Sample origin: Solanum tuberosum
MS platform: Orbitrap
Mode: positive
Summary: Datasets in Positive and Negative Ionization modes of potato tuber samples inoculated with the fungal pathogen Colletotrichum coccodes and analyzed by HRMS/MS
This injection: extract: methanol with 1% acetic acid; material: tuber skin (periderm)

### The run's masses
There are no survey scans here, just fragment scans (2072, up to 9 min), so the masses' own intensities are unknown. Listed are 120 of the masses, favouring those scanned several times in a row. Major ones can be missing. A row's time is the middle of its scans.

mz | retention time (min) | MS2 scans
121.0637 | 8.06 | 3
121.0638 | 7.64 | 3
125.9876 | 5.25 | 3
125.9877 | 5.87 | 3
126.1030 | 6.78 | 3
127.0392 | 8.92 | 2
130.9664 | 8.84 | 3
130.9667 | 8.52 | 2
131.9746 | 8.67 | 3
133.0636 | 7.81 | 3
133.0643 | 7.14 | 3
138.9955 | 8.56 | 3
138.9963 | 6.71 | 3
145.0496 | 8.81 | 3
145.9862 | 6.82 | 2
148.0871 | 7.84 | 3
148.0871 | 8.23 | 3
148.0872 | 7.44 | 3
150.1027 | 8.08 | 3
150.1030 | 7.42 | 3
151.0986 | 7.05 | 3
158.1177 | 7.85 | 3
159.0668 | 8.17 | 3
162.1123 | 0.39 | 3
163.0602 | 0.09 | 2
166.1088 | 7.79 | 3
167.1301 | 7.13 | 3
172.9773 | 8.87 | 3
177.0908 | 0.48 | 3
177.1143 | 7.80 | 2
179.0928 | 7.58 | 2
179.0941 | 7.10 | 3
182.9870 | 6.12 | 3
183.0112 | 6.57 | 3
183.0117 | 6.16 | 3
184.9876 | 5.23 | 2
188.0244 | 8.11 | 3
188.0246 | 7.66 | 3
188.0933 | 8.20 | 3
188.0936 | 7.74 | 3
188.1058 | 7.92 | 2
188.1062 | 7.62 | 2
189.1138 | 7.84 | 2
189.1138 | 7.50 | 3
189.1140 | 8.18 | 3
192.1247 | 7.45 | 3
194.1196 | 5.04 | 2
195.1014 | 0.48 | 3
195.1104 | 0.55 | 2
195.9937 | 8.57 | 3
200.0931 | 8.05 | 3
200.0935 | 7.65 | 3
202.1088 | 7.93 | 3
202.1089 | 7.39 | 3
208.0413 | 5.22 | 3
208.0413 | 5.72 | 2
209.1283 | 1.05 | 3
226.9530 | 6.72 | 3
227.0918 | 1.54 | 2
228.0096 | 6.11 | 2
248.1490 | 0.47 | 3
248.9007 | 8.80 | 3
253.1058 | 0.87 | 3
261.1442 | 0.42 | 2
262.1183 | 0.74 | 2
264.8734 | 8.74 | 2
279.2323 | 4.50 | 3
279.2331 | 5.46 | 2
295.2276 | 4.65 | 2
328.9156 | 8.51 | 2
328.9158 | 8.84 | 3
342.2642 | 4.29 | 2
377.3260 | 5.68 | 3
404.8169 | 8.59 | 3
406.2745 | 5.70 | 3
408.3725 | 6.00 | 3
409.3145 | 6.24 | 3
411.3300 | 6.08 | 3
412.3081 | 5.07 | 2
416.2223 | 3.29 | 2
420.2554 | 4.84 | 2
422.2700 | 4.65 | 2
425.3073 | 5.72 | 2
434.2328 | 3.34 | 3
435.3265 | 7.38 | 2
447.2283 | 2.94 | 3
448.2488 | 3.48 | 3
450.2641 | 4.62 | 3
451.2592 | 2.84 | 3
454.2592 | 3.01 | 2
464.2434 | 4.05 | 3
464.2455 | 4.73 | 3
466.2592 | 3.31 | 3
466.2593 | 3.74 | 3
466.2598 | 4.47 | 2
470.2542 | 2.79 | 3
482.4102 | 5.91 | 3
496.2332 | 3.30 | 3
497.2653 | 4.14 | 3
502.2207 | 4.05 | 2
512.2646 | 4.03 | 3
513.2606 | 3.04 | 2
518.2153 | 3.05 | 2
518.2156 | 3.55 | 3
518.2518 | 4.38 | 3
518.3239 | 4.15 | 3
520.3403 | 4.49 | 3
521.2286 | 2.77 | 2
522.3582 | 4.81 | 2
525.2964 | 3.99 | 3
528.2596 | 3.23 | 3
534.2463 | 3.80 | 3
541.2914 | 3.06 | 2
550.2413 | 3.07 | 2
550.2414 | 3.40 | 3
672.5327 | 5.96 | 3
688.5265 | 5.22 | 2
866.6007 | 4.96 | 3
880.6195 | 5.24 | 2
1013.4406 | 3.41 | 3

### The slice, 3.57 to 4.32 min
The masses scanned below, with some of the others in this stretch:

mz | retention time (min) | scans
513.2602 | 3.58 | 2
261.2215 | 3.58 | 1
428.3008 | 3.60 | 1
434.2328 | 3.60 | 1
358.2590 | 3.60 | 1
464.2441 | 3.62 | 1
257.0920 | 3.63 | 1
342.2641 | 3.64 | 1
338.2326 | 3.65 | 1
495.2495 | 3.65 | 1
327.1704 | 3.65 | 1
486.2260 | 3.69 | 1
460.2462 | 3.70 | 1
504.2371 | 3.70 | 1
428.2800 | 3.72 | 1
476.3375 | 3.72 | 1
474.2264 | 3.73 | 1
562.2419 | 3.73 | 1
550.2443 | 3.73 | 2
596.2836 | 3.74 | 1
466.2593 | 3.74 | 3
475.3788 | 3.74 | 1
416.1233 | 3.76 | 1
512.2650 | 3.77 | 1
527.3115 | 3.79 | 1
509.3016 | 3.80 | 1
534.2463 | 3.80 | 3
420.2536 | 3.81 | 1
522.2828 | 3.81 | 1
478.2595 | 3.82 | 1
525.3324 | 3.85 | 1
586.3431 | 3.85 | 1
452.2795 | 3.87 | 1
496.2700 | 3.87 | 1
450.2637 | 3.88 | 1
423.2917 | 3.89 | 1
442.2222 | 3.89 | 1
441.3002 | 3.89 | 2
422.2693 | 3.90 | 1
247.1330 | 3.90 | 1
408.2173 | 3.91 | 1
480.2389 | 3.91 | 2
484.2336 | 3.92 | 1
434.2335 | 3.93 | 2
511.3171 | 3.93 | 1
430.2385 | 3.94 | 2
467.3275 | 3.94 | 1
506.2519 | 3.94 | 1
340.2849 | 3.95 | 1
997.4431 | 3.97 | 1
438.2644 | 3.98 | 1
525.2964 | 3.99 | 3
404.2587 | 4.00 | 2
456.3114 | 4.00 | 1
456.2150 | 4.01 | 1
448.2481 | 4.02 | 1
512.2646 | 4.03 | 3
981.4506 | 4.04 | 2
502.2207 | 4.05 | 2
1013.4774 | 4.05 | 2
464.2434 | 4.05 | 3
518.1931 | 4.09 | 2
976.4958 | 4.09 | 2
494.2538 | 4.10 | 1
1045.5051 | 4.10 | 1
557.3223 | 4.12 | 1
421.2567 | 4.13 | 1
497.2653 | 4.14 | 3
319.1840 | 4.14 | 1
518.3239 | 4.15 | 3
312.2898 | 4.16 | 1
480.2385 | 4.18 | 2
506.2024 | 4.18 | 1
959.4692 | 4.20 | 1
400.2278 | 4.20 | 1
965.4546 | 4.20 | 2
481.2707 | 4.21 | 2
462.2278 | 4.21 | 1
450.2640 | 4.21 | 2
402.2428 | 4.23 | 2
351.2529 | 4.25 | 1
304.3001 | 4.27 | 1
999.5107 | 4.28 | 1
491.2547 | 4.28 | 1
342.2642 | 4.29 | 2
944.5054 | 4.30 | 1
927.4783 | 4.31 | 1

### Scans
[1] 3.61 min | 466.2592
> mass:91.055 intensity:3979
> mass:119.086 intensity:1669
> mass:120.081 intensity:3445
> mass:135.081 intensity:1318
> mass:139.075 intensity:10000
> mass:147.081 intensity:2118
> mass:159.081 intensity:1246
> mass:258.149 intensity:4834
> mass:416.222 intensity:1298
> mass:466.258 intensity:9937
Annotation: Ion formula C28H36NO5+; adduct and structure open.
Fragment ions:
m/z 466.258 C28H36NO5+ precursor
m/z 416.222 C27H30NO3+
m/z 258.149 C16H20NO2+
m/z 159.081 C11H11O+
m/z 147.081 C10H11O+
m/z 139.075 C8H11O2+
m/z 135.081 C9H11O+
m/z 120.081 C8H10N+
m/z 119.086 C9H11+
m/z 91.055 C7H7+

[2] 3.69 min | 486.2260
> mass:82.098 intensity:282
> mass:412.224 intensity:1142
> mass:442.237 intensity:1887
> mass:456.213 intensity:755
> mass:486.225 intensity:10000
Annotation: Ion formula C28H33NNaO5+; adduct and structure open. Another ion of the same compound would help confirm this.
Fragment ions:
m/z 486.225 C28H33NNaO5+ precursor
m/z 456.213 C27H31NNaO4+
m/z 442.237 C27H33NNaO3+
m/z 412.224 C26H31NNaO2+

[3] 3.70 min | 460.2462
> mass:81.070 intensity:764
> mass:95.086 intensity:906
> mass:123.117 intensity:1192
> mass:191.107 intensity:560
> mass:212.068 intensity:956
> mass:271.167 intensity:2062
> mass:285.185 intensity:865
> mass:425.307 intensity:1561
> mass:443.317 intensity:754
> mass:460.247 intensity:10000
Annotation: Ion formula C27H35NNaO4+; adduct and structure open. Another ion of the same compound would help confirm this.
Fragment ions:
m/z 460.247 C27H35NNaO4+ precursor
m/z 271.167 C16H24NaO2+
m/z 212.068 C11H11NNaO2+
m/z 191.107 C12H15O2+
m/z 123.117 C9H15+
m/z 95.086 C7H11+
m/z 81.070 C6H9+

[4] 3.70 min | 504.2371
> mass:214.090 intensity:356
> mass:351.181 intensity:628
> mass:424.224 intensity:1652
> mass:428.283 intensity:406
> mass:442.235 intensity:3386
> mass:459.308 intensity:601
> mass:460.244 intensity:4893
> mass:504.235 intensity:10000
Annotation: Likely formula C28H35NO6 ([M+Na]+, ion C28H35NNaO6+).
Fragment ions:
m/z 504.235 C28H35NNaO6+ precursor
m/z 460.244 C27H35NNaO4+
m/z 442.235 C27H33NNaO3+
m/z 424.224 C27H31NNaO2+

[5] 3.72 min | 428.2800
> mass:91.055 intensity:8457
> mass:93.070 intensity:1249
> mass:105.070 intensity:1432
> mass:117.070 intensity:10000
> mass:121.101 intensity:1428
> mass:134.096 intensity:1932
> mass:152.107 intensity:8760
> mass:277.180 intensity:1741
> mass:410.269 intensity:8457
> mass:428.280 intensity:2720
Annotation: Ion formula C26H38NO4+; adduct and structure open.
Fragment ions:
m/z 428.280 C26H38NO4+ precursor
m/z 410.269 C26H36NO3+
m/z 277.180 C17H25O3+
m/z 152.107 C9H14NO+
m/z 134.096 C9H12N+
m/z 121.101 C9H13+
m/z 117.070 C9H9+
m/z 105.070 C8H9+
m/z 93.070 C7H9+
m/z 91.055 C7H7+

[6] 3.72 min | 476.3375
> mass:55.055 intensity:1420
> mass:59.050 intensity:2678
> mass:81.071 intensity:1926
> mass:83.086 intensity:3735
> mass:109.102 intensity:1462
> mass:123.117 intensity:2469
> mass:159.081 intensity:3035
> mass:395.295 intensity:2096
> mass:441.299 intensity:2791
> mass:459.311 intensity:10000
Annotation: Likely formula C28H42O5 ([M+NH4]+, ion C28H46NO5+).
Fragment ions:
m/z 459.311 C28H43O5+
m/z 441.299 C28H41O4+
m/z 395.295 C27H39O2+
m/z 159.081 C11H11O+
m/z 123.117 C9H15+
m/z 109.102 C8H13+
m/z 83.086 C6H11+
m/z 81.071 C6H9+
m/z 59.050 C3H7O+
m/z 55.055 C4H7+

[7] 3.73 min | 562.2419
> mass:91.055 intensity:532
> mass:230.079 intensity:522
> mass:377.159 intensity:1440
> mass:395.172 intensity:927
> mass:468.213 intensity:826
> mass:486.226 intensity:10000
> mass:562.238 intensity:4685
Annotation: Ion formula probably C30H37NNaO8+.
Fragment ions:
m/z 562.238 C30H37NNaO8+ precursor
m/z 230.079 C11H13NNaO3+
m/z 91.055 C7H7+

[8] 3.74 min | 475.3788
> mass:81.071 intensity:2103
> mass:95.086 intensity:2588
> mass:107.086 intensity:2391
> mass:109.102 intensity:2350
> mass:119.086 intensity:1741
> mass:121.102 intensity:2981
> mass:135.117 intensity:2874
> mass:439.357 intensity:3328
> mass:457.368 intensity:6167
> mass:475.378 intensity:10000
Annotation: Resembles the [M+H-H2O]+ spectrum of Panaxatriol (CC1(C)CCCC(C)(C2CCC3(C)C2C(O)CC2C4(C)CCC(O)C(C)(C)C4C(O)CC23C)O1, m/z 459.3833); the precursor differs by +O. That gives C30H51O4+. Probably an extra oxygen (hydroxylated or oxidized form); the site is not known. The scaffold is a hypothesis.
Fragment ions:
m/z 475.378 C30H51O4+ precursor
m/z 457.368 C30H49O3+
m/z 439.357 C30H47O2+
m/z 135.117 C10H15+
m/z 121.102 C9H13+
m/z 119.086 C9H11+
m/z 109.102 C8H13+
m/z 107.086 C8H11+
m/z 95.086 C7H11+
m/z 81.071 C6H9+

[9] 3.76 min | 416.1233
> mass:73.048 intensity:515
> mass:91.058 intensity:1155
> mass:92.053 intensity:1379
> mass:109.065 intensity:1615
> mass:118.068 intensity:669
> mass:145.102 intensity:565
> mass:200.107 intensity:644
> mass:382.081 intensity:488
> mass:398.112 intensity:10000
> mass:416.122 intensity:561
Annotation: Ion formula probably C21H17F3N3O3+.
Fragment ions:
m/z 416.122 C21H17F3N3O3+ precursor
m/z 398.112 C21H15F3N3O2+
m/z 382.081 C20H11F3N3O2+
Candidates for C21H16F3N3O3 [M+H]+, with the chance of each:
38% CNC(=O)c1cc(Oc2ccc(NC(=O)c3cccc(C(F)(F)F)c3)cc2)ccn1
62% not listed

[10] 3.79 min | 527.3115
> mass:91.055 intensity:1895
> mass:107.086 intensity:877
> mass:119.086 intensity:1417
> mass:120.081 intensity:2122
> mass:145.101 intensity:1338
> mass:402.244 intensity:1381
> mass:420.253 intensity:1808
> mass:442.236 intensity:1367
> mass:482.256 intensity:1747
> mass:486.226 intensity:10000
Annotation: Precursor loses C2H7N to 482.256. Small ions: 145.101 C11H13+, 120.081 C8H10N+, 119.086 C9H11+, 107.086 C8H11+, 91.055 C7H7+. Often a marker: 120.081 (phenylalanine immonium), 91.055 (benzyl or tropylium); isomers are possible. No formula scored well. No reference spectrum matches.

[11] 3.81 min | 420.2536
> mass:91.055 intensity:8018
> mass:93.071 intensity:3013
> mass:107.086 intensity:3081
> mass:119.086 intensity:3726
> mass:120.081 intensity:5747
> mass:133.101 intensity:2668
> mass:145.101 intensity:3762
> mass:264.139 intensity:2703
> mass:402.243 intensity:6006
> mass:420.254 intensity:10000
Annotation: Likely formula C27H33NO3 ([M+H]+, ion C27H34NO3+).
Fragment ions:
m/z 420.254 C27H34NO3+ precursor
m/z 402.243 C27H32NO2+
m/z 264.139 C18H18NO+
m/z 145.101 C11H13+
m/z 133.101 C10H13+
m/z 120.081 C8H10N+
m/z 119.086 C9H11+
m/z 107.086 C8H11+
m/z 93.071 C7H9+
m/z 91.055 C7H7+
Candidates for C27H33NO3 [M+H]+, with the chance of each:
26% C=C1C(C)C2C(Cc3ccccc3)NC(=O)C23C(O)C2C(C)=CC(C)CC4OC1C3C42
74% not listed

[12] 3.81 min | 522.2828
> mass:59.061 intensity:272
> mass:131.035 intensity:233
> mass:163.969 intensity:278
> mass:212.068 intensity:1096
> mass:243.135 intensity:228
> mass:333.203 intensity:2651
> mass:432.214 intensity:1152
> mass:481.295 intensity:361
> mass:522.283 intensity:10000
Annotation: Likely formula C29H41NO6 ([M+Na]+, ion C29H41NNaO6+).
Fragment ions:
m/z 522.283 C29H41NNaO6+ precursor
m/z 432.214 C25H31NNaO4+
m/z 333.203 C18H30NaO4+
m/z 243.135 C14H20NaO2+
m/z 212.068 C11H11NNaO2+
m/z 131.035 C5H7O4+

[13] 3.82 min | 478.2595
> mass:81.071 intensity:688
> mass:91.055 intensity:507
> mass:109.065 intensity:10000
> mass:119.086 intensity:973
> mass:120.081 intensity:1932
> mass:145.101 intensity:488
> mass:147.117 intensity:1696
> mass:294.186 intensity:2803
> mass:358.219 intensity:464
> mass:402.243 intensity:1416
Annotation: Ion formula C29H36NO5+; adduct and structure open.
Fragment ions:
m/z 402.243 C27H32NO2+
m/z 358.219 C25H28NO+
m/z 294.186 C20H24NO+
m/z 147.117 C11H15+
m/z 145.101 C11H13+
m/z 120.081 C8H10N+
m/z 119.086 C9H11+
m/z 109.065 C7H9O+
m/z 91.055 C7H7+
m/z 81.071 C6H9+
Candidates for C29H35NO5 [M+H]+, with the chance of each:
9% Cytochalasin A, C=C1C(C)C2C(Cc3ccccc3)NC(=O)C23OC(=O)C=CC(=O)CCCC(C)CC=CC3C1O
3% COC(=O)OC12C(=O)NC(Cc3ccccc3)C1C(C)C(C)=CC2C=CCC(C)c1ccc(C)o1 (in silico)
88% not listed

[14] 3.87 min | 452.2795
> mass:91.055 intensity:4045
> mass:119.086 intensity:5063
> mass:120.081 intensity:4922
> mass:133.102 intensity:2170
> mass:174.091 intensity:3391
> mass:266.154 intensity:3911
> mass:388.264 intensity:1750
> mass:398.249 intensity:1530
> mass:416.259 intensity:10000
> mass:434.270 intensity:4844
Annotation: Likely formula C28H37NO4 ([M+H]+, ion C28H38NO4+).
Fragment ions:
m/z 434.270 C28H36NO3+
m/z 416.259 C28H34NO2+
m/z 398.249 C28H32NO+
m/z 388.264 C27H34NO+
m/z 266.154 C18H20NO+
m/z 174.091 C11H12NO+
m/z 133.102 C10H13+
m/z 120.081 C8H10N+
m/z 119.086 C9H11+
m/z 91.055 C7H7+

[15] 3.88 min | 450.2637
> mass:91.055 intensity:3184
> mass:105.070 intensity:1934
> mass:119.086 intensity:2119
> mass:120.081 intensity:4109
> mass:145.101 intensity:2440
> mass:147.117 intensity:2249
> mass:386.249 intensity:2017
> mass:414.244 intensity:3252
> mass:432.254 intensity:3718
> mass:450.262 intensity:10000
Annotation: Ion formula C28H36NO4+; adduct and structure open.
Fragment ions:
m/z 450.262 C28H36NO4+ precursor
m/z 432.254 C28H34NO3+
m/z 414.244 C28H32NO2+
m/z 386.249 C27H32NO+
m/z 147.117 C11H15+
m/z 145.101 C11H13+
m/z 120.081 C8H10N+
m/z 119.086 C9H11+
m/z 105.070 C8H9+
m/z 91.055 C7H7+

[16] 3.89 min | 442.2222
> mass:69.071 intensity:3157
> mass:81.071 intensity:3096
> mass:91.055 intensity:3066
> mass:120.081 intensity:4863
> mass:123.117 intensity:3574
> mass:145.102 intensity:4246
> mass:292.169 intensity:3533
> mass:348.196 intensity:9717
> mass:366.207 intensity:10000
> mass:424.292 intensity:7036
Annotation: Ion formula probably C25H32NO6+.
Fragment ions:
m/z 366.207 C23H28NO3+
m/z 348.196 C23H26NO2+
m/z 292.169 C20H22NO+
m/z 145.102 C11H13+
m/z 123.117 C9H15+
m/z 120.081 C8H10N+
m/z 91.055 C7H7+
m/z 81.071 C6H9+
m/z 69.071 C5H9+

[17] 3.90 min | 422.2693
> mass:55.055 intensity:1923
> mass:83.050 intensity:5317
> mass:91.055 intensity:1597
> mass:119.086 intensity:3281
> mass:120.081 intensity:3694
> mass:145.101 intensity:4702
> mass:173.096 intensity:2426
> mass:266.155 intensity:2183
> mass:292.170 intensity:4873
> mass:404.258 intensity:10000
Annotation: Ion formula C27H36NO3+; adduct and structure open. May be an in-source fragment.
Fragment ions:
m/z 404.258 C27H34NO2+
m/z 292.170 C20H22NO+
m/z 266.155 C18H20NO+
m/z 173.096 C12H13O+
m/z 145.101 C11H13+
m/z 120.081 C8H10N+
m/z 119.086 C9H11+
m/z 91.055 C7H7+
m/z 83.050 C5H7O+
m/z 55.055 C4H7+

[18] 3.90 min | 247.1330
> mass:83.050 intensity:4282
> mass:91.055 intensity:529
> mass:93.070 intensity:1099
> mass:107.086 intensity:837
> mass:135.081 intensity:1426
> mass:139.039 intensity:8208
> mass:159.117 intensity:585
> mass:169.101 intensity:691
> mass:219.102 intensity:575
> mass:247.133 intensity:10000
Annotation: Ion formula C15H19O3+; adduct and structure open.
Fragment ions:
m/z 247.133 C15H19O3+ precursor
m/z 219.102 C13H15O3+
m/z 169.101 C13H13+
m/z 159.117 C12H15+
m/z 139.039 C7H7O3+
m/z 135.081 C9H11O+
m/z 107.086 C8H11+
m/z 93.070 C7H9+
m/z 91.055 C7H7+
m/z 83.050 C5H7O+

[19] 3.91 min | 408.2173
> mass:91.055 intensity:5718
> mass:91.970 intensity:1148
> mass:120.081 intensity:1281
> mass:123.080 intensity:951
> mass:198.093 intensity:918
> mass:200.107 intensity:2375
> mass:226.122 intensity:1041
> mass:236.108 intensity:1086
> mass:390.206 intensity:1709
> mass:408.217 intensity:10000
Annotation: Ion formula C25H30NO4+; adduct and structure open.
Fragment ions:
m/z 408.217 C25H30NO4+ precursor
m/z 390.206 C25H28NO3+
m/z 236.108 C16H14NO+
m/z 226.122 C15H16NO+
m/z 200.107 C13H14NO+
m/z 198.093 C13H12NO+
m/z 123.080 C8H11O+
m/z 120.081 C8H10N+
m/z 91.055 C7H7+

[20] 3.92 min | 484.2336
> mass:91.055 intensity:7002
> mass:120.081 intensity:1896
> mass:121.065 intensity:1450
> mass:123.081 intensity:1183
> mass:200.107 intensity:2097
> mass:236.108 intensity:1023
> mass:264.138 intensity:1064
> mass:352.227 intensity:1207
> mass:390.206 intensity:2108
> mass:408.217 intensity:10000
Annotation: Ion formula C27H34NO7+; adduct and structure open.
Fragment ions:
m/z 408.217 C25H30NO4+
m/z 390.206 C25H28NO3+
m/z 352.227 C23H30NO2+
m/z 264.138 C18H18NO+
m/z 236.108 C16H14NO+
m/z 200.107 C13H14NO+
m/z 123.081 C8H11O+
m/z 121.065 C8H9O+
m/z 120.081 C8H10N+
m/z 91.055 C7H7+

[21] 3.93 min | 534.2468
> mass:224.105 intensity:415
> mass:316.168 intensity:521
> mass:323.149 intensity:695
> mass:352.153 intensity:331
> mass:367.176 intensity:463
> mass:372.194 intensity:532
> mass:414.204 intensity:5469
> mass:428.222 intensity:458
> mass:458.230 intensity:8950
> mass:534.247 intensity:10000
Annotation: Likely formula C29H37NO7 ([M+Na]+, ion C29H37NNaO7+).
Fragment ions:
m/z 534.247 C29H37NNaO7+ precursor
m/z 458.230 C27H33NNaO4+
m/z 414.204 C25H29NNaO3+
m/z 372.194 C23H27NNaO2+
m/z 316.168 C20H23NNaO+
m/z 224.105 C13H15NNaO+

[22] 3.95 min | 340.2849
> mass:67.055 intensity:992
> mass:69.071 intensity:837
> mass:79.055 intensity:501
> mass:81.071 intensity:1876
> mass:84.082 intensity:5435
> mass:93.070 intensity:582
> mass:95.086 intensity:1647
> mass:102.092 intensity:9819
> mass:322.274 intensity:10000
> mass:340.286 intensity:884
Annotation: Ion formula C20H38NO3+; adduct and structure open.
Fragment ions:
m/z 340.286 C20H38NO3+ precursor
m/z 322.274 C20H36NO2+
m/z 102.092 C5H12NO+
m/z 95.086 C7H11+
m/z 93.070 C7H9+
m/z 84.082 C5H10N+
m/z 81.071 C6H9+
m/z 79.055 C6H7+
m/z 69.071 C5H9+
m/z 67.055 C5H7+

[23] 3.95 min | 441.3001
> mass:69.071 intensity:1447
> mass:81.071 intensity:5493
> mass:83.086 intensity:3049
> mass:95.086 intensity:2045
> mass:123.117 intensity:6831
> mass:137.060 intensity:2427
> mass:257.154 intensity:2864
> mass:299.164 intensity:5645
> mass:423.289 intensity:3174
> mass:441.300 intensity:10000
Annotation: Ion formula C28H41O4+; adduct and structure open.
Fragment ions:
m/z 441.300 C28H41O4+ precursor
m/z 423.289 C28H39O3+
m/z 299.164 C19H23O3+
m/z 257.154 C17H21O2+
m/z 137.060 C8H9O2+
m/z 123.117 C9H15+
m/z 95.086 C7H11+
m/z 83.086 C6H11+
m/z 81.071 C6H9+
m/z 69.071 C5H9+

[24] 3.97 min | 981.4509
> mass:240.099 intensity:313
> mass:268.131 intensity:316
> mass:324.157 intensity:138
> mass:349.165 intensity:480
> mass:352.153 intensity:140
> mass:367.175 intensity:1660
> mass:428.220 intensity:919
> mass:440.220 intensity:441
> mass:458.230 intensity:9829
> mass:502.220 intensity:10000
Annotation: Ion formula C56H66N2NaO12+; adduct and structure open.
Fragment ions:
m/z 458.230 C27H33NNaO4+
m/z 440.220 C27H31NNaO3+

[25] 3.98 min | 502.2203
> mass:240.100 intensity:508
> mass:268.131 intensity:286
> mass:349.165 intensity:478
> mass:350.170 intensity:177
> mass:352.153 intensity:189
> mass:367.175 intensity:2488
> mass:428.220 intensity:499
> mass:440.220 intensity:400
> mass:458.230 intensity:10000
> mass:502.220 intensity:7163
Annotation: Level 3: related to the [M+Na]+ ion of Cytochalasine, CC1CC=CC2C3OC3(C)C(C)C3C(Cc4ccccc4)N=C(O)C23OC(=O)OC=CC(C)(O)C1=O, with -O (-15.9949 Da). Ion C28H33NNaO6+, neutral C28H33NO6. Likely change: one oxygen fewer (a deoxy form).
Fragment ions:
m/z 502.220 C28H33NNaO6+ precursor
m/z 458.230 C27H33NNaO4+
m/z 440.220 C27H31NNaO3+
m/z 428.220 C26H31NNaO3+
m/z 367.175 C20H26NNaO4+•
m/z 268.131 C15H19NNaO2+
m/z 240.100 C13H15NNaO2+

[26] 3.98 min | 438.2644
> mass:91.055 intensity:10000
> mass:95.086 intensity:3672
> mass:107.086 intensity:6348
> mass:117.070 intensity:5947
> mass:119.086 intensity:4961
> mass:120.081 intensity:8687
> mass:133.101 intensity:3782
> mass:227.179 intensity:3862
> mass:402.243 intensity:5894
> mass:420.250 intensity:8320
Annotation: Ion formula C27H36NO4+; adduct and structure open.
Fragment ions:
m/z 402.243 C27H32NO2+
m/z 227.179 C17H23+
m/z 133.101 C10H13+
m/z 120.081 C8H10N+
m/z 119.086 C9H11+
m/z 117.070 C9H9+
m/z 107.086 C8H11+
m/z 95.086 C7H11+
m/z 91.055 C7H7+

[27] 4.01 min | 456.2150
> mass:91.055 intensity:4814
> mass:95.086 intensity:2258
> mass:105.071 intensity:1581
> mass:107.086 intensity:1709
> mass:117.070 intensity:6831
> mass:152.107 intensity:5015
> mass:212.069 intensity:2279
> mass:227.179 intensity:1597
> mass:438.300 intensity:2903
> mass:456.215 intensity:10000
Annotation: Ion formula C27H31NNaO4+; adduct and structure open. Another ion of the same compound would help confirm this.
Fragment ions:
m/z 456.215 C27H31NNaO4+ precursor
m/z 212.069 C11H11NNaO2+
m/z 152.107 C9H14NO+
m/z 117.070 C9H9+
m/z 107.086 C8H11+
m/z 105.071 C8H9+
m/z 95.086 C7H11+
m/z 91.055 C7H7+

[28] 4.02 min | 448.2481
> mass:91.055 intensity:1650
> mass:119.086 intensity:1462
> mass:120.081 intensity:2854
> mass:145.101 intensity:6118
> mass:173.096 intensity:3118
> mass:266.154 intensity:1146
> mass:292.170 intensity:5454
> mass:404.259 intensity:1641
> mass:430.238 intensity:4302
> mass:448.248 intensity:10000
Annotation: Ion formula C28H34NO4+; adduct and structure open.
Fragment ions:
m/z 448.248 C28H34NO4+ precursor
m/z 430.238 C28H32NO3+
m/z 404.259 C27H34NO2+
m/z 292.170 C20H22NO+
m/z 266.154 C18H20NO+
m/z 173.096 C12H13O+
m/z 145.101 C11H13+
m/z 120.081 C8H10N+
m/z 119.086 C9H11+
m/z 91.055 C7H7+

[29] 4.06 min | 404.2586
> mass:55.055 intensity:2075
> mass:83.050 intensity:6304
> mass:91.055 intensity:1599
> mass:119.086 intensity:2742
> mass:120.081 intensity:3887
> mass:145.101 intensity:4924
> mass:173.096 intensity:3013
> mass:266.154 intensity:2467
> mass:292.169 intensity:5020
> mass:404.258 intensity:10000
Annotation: Ion formula C27H34NO2+; adduct and structure open. May be an in-source fragment.
Fragment ions:
m/z 404.258 C27H34NO2+ precursor
m/z 292.169 C20H22NO+
m/z 266.154 C18H20NO+
m/z 173.096 C12H13O+
m/z 145.101 C11H13+
m/z 120.081 C8H10N+
m/z 119.086 C9H11+
m/z 91.055 C7H7+
m/z 83.050 C5H7O+
m/z 55.055 C4H7+

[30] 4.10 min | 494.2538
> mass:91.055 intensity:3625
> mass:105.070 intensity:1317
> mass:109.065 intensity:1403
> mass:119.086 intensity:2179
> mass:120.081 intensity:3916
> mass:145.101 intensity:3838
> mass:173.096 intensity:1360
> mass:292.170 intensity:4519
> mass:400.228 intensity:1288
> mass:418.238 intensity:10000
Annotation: Ion formula probably C29H36NO6+.
Fragment ions:
m/z 418.238 C27H32NO3+
m/z 400.228 C27H30NO2+
m/z 292.170 C20H22NO+
m/z 173.096 C12H13O+
m/z 145.101 C11H13+
m/z 120.081 C8H10N+
m/z 119.086 C9H11+
m/z 109.065 C7H9O+
m/z 105.070 C8H9+
m/z 91.055 C7H7+

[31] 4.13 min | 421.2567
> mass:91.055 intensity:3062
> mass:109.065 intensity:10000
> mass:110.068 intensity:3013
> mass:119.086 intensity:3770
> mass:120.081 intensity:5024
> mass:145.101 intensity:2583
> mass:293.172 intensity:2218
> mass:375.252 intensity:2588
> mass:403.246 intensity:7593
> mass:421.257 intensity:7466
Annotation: Precursor loses H2O to 403.246, CH2O2 to 375.252. Small ions: 120.081 C8H10N+, 119.086 C9H11+, 91.055 C7H7+. Often a marker: 120.081 (phenylalanine immonium), 91.055 (benzyl or tropylium); isomers are possible. No formula scored well. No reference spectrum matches.

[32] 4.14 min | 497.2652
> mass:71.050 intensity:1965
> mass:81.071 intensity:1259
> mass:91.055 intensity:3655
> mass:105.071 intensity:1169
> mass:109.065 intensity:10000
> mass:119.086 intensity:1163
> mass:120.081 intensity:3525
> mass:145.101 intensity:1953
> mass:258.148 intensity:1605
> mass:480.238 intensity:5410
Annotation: Likely formula C28H33NO6 ([M+NH4]+, ion C28H37N2O6+).
Fragment ions:
m/z 480.238 C28H34NO6+
m/z 258.148 C16H20NO2+
m/z 145.101 C11H13+
m/z 120.081 C8H10N+
m/z 119.086 C9H11+
m/z 109.065 C7H9O+
m/z 105.071 C8H9+
m/z 91.055 C7H7+
m/z 81.071 C6H9+
m/z 71.050 C4H7O+
Candidates for C28H33NO6 [M+NH4]+, with the chance of each:
28% CC1C=COC(=O)OC23C(O)=NC(Cc4ccccc4)C2C(C)C2(C)OC2C3C=CCC(C)C1=O
72% not listed

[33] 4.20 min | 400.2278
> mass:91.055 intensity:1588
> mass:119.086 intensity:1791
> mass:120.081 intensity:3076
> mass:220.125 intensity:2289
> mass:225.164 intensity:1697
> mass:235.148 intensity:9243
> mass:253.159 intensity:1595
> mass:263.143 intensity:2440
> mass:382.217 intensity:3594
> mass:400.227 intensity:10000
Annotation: Ion formula C27H30NO2+; adduct and structure open.
Fragment ions:
m/z 400.227 C27H30NO2+ precursor
m/z 382.217 C27H28NO+
m/z 263.143 C19H19O+
m/z 253.159 C18H21O+
m/z 235.148 C18H19+
m/z 225.164 C17H21+
m/z 220.125 C17H16+•
m/z 120.081 C8H10N+
m/z 119.086 C9H11+
m/z 91.055 C7H7+

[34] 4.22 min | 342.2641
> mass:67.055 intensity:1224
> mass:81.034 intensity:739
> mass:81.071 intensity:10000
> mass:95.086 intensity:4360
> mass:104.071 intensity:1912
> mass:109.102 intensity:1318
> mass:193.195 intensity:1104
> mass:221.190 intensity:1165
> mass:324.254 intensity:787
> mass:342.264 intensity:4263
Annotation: Ion formula C19H36NO4+; adduct and structure open.
Fragment ions:
m/z 342.264 C19H36NO4+ precursor
m/z 324.254 C19H34NO3+
m/z 221.190 C15H25O+
m/z 193.195 C14H25+
m/z 109.102 C8H13+
m/z 104.071 C4H10NO2+
m/z 95.086 C7H11+
m/z 81.071 C6H9+
m/z 81.034 C5H5O+
m/z 67.055 C5H7+

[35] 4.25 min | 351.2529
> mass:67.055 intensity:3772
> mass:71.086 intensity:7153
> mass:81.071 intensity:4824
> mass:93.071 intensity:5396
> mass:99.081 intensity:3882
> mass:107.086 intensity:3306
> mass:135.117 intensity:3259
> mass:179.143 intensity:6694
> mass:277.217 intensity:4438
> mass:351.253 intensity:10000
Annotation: Ion formula C21H35O4+; adduct and structure open.
Fragment ions:
m/z 351.253 C21H35O4+ precursor
m/z 277.217 C18H29O2+
m/z 179.143 C12H19O+
m/z 135.117 C10H15+
m/z 107.086 C8H11+
m/z 99.081 C6H11O+
m/z 93.071 C7H9+
m/z 81.071 C6H9+
m/z 71.086 C5H11+
m/z 67.055 C5H7+

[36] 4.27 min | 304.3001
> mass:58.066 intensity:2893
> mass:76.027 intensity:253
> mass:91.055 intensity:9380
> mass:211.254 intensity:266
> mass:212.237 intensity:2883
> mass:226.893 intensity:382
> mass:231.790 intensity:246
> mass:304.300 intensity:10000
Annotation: Ion formula C21H38N+; adduct and structure open. Class: Benzene and substituted derivatives.
Fragment ions:
m/z 304.300 C21H38N+ precursor
m/z 212.237 C14H30N+
m/z 91.055 C7H7+
m/z 58.066 C3H8N+

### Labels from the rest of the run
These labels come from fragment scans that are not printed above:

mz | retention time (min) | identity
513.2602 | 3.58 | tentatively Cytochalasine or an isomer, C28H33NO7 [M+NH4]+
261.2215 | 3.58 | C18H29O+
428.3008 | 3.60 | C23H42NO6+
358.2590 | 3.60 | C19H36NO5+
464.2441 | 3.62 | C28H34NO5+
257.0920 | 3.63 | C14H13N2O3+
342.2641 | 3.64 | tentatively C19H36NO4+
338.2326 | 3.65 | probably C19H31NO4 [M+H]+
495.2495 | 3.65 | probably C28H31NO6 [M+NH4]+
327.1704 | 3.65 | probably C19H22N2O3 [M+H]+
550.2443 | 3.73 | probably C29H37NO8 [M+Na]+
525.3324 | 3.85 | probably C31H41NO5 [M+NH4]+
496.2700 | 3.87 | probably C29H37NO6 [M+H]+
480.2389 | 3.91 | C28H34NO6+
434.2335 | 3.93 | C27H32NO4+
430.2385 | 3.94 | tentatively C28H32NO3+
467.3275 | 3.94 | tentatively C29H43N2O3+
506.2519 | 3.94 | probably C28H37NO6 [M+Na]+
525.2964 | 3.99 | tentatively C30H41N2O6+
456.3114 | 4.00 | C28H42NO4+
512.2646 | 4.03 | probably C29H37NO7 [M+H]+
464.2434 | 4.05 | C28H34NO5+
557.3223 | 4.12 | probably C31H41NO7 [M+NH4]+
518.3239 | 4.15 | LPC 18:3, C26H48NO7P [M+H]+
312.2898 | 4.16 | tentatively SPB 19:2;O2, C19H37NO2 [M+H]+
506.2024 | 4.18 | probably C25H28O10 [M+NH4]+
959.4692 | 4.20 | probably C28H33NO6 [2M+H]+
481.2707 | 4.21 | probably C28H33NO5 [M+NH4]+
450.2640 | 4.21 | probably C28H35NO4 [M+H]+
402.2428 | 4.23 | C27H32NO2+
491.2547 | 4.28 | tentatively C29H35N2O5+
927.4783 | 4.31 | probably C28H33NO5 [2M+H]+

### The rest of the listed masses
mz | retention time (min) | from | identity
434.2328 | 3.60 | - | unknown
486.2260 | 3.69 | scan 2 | probably C28H33NNaO5+
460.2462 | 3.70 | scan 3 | probably C27H35NNaO4+
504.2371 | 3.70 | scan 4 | probably C28H35NO6 [M+Na]+
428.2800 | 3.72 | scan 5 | C26H38NO4+
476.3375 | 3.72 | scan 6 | probably C28H42O5 [M+NH4]+
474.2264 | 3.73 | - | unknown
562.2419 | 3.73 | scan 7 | tentatively C30H37NNaO8+
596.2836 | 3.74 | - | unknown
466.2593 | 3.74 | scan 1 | C28H36NO5+
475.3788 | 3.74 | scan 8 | C30H51O4+
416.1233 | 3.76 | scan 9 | tentatively C21H17F3N3O3+
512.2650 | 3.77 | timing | probably [M+H]+ of the molecule that gives 534.2463 (C29H37NO7)
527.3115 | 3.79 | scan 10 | unknown
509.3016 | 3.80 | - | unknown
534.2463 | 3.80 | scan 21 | probably C29H37NO7 [M+Na]+
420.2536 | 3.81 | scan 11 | probably C27H33NO3 [M+H]+
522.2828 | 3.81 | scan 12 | probably C29H41NO6 [M+Na]+
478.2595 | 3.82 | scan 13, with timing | probably [M+H-H2O]+ of the molecule that gives 496.2700 (C29H37NO6)
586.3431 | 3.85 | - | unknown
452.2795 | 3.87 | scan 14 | probably C28H37NO4 [M+H]+
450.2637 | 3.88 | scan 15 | C28H36NO4+
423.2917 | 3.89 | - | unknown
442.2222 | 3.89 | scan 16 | tentatively C25H32NO6+
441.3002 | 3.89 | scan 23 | C28H41O4+
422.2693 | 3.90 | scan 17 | C27H36NO3+
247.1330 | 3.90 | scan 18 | C15H19O3+
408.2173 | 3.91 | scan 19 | C25H30NO4+
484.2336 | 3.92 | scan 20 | C27H34NO7+
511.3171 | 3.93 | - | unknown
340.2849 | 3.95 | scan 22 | C20H38NO3+
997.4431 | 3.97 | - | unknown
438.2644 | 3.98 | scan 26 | C27H36NO4+
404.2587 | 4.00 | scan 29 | C27H34NO2+
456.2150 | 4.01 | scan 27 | probably C27H31NNaO4+
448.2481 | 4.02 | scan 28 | C28H34NO4+
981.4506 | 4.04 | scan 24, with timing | probably [2M+Na]+ of the molecule that gives 502.2207 (C28H33NO6)
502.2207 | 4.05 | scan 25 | probably C28H33NO6 [M+Na]+
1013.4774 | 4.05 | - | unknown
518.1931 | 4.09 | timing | probably [M+K]+ of the molecule that gives 497.2653 (C28H33NO6)
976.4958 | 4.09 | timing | probably [2M+NH4]+ of the molecule that gives 497.2653 (C28H33NO6)
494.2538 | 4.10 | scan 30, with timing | probably [M+H-H2O]+ of the molecule that gives 512.2646 (C29H37NO7)
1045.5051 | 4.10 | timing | probably [2M+Na]+ of the molecule that gives 512.2646 (C29H37NO7)
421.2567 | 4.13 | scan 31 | unknown
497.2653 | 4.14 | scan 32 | probably C28H33NO6 [M+NH4]+
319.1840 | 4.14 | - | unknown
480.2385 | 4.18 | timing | probably [M+H]+ of the molecule that gives 497.2653 (C28H33NO6)
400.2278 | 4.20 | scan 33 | C27H30NO2+
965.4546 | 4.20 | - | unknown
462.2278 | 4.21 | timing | probably [M+H-H2O]+ of the molecule that gives 959.4692 (C28H33NO6)
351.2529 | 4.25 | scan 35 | C21H35O4+
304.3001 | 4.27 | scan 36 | C21H38N+
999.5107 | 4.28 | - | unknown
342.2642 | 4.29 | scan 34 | C19H36NO4+
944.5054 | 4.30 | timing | probably [2M+NH4]+ of the molecule that gives 927.4783 (C28H33NO5)

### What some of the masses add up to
- At 3.80 min, 2 masses probably come from one molecule, C29H37NO7: 534.2463 [M+Na]+ and 512.2650 [M+H]+.
- At 3.87 min, 2 masses probably come from one molecule, C29H37NO6: 496.2700 [M+H]+ and 478.2595 [M+H-H2O]+.
- At 4.03 min, 3 masses probably come from one molecule, C29H37NO7: 512.2646 [M+H]+, 494.2538 [M+H-H2O]+ and 1045.5051 [2M+Na]+.
- At 4.05 min, 2 masses probably come from one molecule, C28H33NO6: 502.2207 [M+Na]+ and 981.4506 [2M+Na]+.
- At 4.14 min, 4 masses probably come from one molecule, C28H33NO6: 497.2653 [M+NH4]+, 480.2385 [M+H]+, 518.1931 [M+K]+ and 976.4958 [2M+NH4]+.
- At 4.20 min, 2 masses probably come from one molecule, C28H33NO6: 959.4692 [2M+H]+ and 462.2278 [M+H-H2O]+.
- At 4.31 min, 2 masses probably come from one molecule, C28H33NO5: 927.4783 [2M+H]+ and 944.5054 [2M+NH4]+.